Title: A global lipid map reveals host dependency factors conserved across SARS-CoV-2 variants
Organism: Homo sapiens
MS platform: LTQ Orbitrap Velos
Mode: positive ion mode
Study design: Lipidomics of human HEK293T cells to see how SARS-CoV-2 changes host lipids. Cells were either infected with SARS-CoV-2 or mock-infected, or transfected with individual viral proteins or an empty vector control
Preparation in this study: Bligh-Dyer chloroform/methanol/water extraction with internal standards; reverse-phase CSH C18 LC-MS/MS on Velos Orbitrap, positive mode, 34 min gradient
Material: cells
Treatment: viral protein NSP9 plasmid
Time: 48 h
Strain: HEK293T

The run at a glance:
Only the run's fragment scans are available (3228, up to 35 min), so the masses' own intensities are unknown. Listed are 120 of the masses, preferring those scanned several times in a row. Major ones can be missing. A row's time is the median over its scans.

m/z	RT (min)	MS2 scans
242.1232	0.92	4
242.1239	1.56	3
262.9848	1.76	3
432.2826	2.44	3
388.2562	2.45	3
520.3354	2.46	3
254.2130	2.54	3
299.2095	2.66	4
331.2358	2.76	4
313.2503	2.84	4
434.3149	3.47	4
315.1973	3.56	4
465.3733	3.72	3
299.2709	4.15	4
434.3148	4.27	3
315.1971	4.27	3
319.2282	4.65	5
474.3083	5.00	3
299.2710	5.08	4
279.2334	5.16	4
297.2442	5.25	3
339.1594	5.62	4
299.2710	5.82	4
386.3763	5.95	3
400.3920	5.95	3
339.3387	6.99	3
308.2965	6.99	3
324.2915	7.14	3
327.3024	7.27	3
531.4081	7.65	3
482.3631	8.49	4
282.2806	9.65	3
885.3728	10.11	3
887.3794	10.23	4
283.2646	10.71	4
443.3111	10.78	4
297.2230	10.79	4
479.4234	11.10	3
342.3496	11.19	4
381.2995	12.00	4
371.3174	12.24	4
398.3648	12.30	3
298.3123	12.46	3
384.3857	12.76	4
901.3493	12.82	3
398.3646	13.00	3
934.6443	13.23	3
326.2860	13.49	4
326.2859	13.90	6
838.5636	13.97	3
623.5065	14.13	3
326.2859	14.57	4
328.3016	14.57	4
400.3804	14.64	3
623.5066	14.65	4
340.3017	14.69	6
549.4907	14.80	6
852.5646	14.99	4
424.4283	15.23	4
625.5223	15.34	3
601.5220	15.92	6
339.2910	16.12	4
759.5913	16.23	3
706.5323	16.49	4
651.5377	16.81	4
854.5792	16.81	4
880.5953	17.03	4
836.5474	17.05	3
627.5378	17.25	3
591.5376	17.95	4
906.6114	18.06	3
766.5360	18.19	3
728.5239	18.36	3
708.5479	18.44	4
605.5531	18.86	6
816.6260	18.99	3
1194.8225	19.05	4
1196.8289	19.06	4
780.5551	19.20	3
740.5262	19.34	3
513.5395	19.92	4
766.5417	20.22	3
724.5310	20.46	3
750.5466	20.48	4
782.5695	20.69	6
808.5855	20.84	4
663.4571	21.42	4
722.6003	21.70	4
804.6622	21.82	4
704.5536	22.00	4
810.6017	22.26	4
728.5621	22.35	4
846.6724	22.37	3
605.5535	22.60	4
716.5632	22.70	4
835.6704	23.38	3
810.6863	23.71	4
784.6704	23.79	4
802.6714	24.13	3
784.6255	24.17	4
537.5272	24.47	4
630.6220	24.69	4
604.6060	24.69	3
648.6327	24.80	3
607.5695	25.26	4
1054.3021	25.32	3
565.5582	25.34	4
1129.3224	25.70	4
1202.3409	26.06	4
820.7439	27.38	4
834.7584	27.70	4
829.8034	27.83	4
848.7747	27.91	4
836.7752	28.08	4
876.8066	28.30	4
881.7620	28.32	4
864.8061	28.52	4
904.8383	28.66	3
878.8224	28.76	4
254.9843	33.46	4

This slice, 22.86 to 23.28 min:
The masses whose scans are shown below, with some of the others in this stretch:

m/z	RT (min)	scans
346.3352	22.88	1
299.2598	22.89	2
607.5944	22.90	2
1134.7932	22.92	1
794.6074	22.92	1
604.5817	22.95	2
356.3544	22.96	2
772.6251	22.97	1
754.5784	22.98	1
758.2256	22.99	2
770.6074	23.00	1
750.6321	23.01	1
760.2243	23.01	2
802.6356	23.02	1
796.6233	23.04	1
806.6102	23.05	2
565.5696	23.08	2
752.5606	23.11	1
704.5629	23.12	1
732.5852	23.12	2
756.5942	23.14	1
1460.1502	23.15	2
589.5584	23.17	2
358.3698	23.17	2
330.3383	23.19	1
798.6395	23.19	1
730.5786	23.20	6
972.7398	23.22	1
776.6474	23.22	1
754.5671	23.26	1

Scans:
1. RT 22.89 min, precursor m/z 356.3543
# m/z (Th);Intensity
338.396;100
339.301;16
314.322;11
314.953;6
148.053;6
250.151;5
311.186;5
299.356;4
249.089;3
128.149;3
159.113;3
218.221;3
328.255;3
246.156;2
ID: Tentative composition C22H46NO2+. Some main peaks are unassigned, so the spectrum may be mixed.

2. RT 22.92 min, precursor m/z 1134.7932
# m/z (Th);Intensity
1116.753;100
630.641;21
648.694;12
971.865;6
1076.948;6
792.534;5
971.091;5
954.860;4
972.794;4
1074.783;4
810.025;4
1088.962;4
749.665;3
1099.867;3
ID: Tentative composition C60H112NO18+. This scan alone may not settle the call.

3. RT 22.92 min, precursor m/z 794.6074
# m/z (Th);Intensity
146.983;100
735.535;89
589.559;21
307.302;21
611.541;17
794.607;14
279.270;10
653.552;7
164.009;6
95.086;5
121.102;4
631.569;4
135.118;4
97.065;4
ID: Assigned product ions: 735.535 C41H77NaO7P+, 146.983 C2H5NaO4P+. Tentatively the lipid PC O-36:2 (C44H86NO7P, [M+Na]+).

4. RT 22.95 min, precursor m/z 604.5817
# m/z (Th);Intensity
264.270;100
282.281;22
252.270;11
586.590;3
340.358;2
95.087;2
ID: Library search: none. Formula candidates: C41H75NNa+ 0.49; C38H74N3O2+ 0.18.

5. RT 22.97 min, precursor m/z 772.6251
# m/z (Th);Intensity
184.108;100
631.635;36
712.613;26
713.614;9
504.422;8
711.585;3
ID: Appears at about the same time as scan 3, and together they fit one molecule, C44H86NO7P, as [M+Na]+ there and [M+H]+ here. That would make the ion C44H87NO7P+.

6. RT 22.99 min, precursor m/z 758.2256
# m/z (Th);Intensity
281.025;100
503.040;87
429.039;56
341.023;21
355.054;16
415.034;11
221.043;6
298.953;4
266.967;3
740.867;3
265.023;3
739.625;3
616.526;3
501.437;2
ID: Reads as siloxane background ion. This scan alone may not settle the call.

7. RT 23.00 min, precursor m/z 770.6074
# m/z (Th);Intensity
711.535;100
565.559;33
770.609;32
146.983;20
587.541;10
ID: C42H86NNaO7P+; most likely C42H86NO7P as [M+Na]+. No structure assigned.

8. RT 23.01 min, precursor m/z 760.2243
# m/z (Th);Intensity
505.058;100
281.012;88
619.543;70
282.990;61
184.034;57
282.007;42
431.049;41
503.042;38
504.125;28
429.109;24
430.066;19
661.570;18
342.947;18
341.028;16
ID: Reads as siloxane background ion. This scan alone may not settle the call.

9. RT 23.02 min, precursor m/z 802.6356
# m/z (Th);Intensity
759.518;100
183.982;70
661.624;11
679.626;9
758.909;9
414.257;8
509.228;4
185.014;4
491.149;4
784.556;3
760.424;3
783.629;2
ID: Tentative composition C45H89NO8P+. Some main peaks are unassigned, so the spectrum may be mixed.

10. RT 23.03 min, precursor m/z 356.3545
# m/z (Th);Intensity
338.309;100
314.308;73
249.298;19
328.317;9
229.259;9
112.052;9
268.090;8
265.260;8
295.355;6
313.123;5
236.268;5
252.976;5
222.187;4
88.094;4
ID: Tentative composition C22H46NO2+.

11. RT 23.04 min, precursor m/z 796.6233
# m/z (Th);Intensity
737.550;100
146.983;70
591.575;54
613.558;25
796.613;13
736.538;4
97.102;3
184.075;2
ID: Tentative composition C44H88NNaO7P+. Class: Glycerophospholipids.

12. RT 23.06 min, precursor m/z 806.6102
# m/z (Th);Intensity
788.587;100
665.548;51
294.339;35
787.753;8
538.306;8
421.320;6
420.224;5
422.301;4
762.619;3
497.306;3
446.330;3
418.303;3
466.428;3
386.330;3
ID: Tentative composition C47H85NO7P+. Some main peaks are unassigned, so the spectrum may be mixed.

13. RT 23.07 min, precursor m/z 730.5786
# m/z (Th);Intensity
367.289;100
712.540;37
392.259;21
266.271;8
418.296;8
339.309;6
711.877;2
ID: Tentative composition C41H81NO7P+.

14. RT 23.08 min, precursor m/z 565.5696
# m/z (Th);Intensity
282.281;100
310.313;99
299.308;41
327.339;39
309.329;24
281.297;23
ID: Assigned ions: 310.313 C20H40NO+, 282.281 C18H36NO+. Likely N-[2-(hexadecanoylamino)ethyl]octadecanamide, CCCCCCCCCCCCCCCCCC(=O)NCCNC(=O)CCCCCCCCCCCCCCC or a close isomer (C36H72N2O2, [M+H]+).

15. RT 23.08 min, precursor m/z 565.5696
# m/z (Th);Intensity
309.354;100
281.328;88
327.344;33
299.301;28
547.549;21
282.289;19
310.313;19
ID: The ion is C36H73N2O2+. This scan alone may not settle the call. Some main peaks are unassigned, so the spectrum may be mixed.

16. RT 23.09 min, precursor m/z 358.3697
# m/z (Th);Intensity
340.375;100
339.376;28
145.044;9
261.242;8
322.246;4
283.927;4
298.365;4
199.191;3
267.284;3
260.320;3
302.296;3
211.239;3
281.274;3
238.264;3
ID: Tentative composition C22H48NO2+. Some main peaks are unassigned, so the spectrum may be mixed.

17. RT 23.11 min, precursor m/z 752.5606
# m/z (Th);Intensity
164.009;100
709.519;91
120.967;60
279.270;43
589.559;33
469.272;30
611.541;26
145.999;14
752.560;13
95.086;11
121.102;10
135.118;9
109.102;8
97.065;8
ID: C41H80NNaO7P+; most likely C41H80NO7P as [M+Na]+. No structure assigned. This scan alone may not settle the call.

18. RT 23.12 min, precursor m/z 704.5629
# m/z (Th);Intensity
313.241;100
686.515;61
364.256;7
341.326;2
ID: Tentative composition C39H79NO7P+. This scan alone may not settle the call.

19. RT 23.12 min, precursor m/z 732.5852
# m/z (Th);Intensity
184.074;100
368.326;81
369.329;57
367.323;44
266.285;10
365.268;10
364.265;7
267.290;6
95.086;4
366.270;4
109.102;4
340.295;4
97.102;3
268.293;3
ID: Tentative composition C41H81NO7P+. The selected precursor is its M+2 isotope peak.

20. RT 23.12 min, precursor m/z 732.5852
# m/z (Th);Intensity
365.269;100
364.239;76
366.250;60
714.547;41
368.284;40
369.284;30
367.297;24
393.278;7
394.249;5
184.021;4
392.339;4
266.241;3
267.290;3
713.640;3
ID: Tentative composition C41H81NO7P+. The selected precursor is its M+2 isotope peak.

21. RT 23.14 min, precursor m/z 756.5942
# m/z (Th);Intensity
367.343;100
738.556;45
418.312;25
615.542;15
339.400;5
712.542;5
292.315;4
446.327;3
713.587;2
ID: Tentative composition C43H83NO7P+. This scan alone may not settle the call.

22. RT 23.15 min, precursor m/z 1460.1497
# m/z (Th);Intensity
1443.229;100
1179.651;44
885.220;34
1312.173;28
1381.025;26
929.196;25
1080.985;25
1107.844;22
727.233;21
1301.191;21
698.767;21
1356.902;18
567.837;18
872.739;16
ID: The ion is C82H161N2O14P2+. This ion alone may not settle the call. Some main peaks are unassigned, so the spectrum may be mixed.

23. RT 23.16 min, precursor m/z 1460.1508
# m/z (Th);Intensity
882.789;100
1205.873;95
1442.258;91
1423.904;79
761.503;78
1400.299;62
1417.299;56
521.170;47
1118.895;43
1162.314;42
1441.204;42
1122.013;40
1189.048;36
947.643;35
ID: The ion is C82H161N2O14P2+. This ion alone may not settle the call.

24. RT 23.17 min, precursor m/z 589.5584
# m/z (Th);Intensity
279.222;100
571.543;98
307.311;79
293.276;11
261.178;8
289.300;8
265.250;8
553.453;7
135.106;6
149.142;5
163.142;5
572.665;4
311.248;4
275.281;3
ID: Tentative composition C39H73O3+. This scan alone may not settle the call. Some main peaks are unassigned, so the spectrum may be mixed.

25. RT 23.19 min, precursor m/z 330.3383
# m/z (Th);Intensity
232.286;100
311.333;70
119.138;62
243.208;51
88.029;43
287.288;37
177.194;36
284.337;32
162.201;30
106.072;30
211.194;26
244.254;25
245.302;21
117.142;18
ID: Tentative composition C20H44NO2+. Some main peaks are unassigned, so the spectrum may be mixed.

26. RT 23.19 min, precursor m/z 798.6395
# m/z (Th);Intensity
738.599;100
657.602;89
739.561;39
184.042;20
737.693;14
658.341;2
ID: Tentatively the lipid PC O-38:3 (C46H88NO7P, [M+H]+). This scan alone may not settle the call.

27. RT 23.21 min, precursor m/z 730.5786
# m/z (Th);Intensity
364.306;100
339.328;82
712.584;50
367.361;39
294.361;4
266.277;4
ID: Tentative composition C41H81NO7P+. This scan alone may not settle the call.

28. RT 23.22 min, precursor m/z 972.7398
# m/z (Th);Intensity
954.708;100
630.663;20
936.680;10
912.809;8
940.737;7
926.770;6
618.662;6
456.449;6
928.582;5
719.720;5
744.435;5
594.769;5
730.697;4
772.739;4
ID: Tentative composition C54H102NO13+. This scan alone may not settle the call.

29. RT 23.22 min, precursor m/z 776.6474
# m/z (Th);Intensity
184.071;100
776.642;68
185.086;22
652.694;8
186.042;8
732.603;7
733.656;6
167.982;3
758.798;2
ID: Tentative composition C44H89NO7P+. The selected precursor is its M+2 isotope peak.

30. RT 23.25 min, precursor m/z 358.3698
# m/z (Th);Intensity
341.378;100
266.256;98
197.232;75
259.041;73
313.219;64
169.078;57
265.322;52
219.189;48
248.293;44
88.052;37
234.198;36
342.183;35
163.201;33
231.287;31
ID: Tentative composition C22H48NO2+.

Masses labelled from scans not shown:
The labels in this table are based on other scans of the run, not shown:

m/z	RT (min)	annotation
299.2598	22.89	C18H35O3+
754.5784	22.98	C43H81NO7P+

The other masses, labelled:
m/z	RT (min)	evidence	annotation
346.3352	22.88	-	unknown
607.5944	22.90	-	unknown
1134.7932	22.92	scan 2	tentatively C60H112NO18+
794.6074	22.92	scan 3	tentatively PC O-36:2, C44H86NO7P [M+Na]+
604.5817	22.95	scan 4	unknown
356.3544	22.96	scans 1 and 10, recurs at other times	tentatively C22H46NO2+ (the spectrum may be mixed) (perhaps background, or a peak's tail)
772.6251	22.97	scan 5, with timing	probably [M+H]+ of the molecule that gives 794.6074 (tentatively PC O-36:2)
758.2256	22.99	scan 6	probably a siloxane background ion
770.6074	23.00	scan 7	probably C42H86NO7P [M+Na]+
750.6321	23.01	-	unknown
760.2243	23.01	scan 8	probably a siloxane background ion
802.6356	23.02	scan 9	tentatively C45H89NO8P+ (the spectrum may be mixed)
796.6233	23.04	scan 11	tentatively C44H88NNaO7P+
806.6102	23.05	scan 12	tentatively C47H85NO7P+ (the spectrum may be mixed)
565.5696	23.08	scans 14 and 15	likely N-[2-(hexadecanoylamino)ethyl]octadecanamide or an isomer, C36H72N2O2 [M+H]+, usually a lab contaminant
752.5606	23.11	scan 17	probably C41H80NO7P [M+Na]+
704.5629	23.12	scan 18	tentatively C39H79NO7P+
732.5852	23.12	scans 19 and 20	perhaps an isotope peak of C41H81NO7P+
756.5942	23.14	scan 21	tentatively C43H83NO7P+
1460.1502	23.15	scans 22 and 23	probably C82H161N2O14P2+ (the spectrum may be mixed)
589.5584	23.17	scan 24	tentatively C39H73O3+ (the spectrum may be mixed)
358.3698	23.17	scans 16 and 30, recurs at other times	tentatively C22H48NO2+ (the spectrum may be mixed) (perhaps background, or a peak's tail)
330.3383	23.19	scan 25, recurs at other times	tentatively C20H44NO2+ (the spectrum may be mixed) (perhaps background, or a peak's tail)
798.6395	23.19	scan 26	tentatively PC O-38:3, C46H88NO7P [M+H]+
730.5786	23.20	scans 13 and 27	tentatively C41H81NO7P+
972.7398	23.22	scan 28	tentatively C54H102NO13+
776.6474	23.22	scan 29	perhaps an isotope peak of C44H89NO7P+
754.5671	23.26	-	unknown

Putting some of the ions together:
- At 22.92 min, 2 masses probably come from one molecule, tentatively PC O-36:2 (C44H86NO7P): 794.6074 [M+Na]+ and 772.6251 [M+H]+.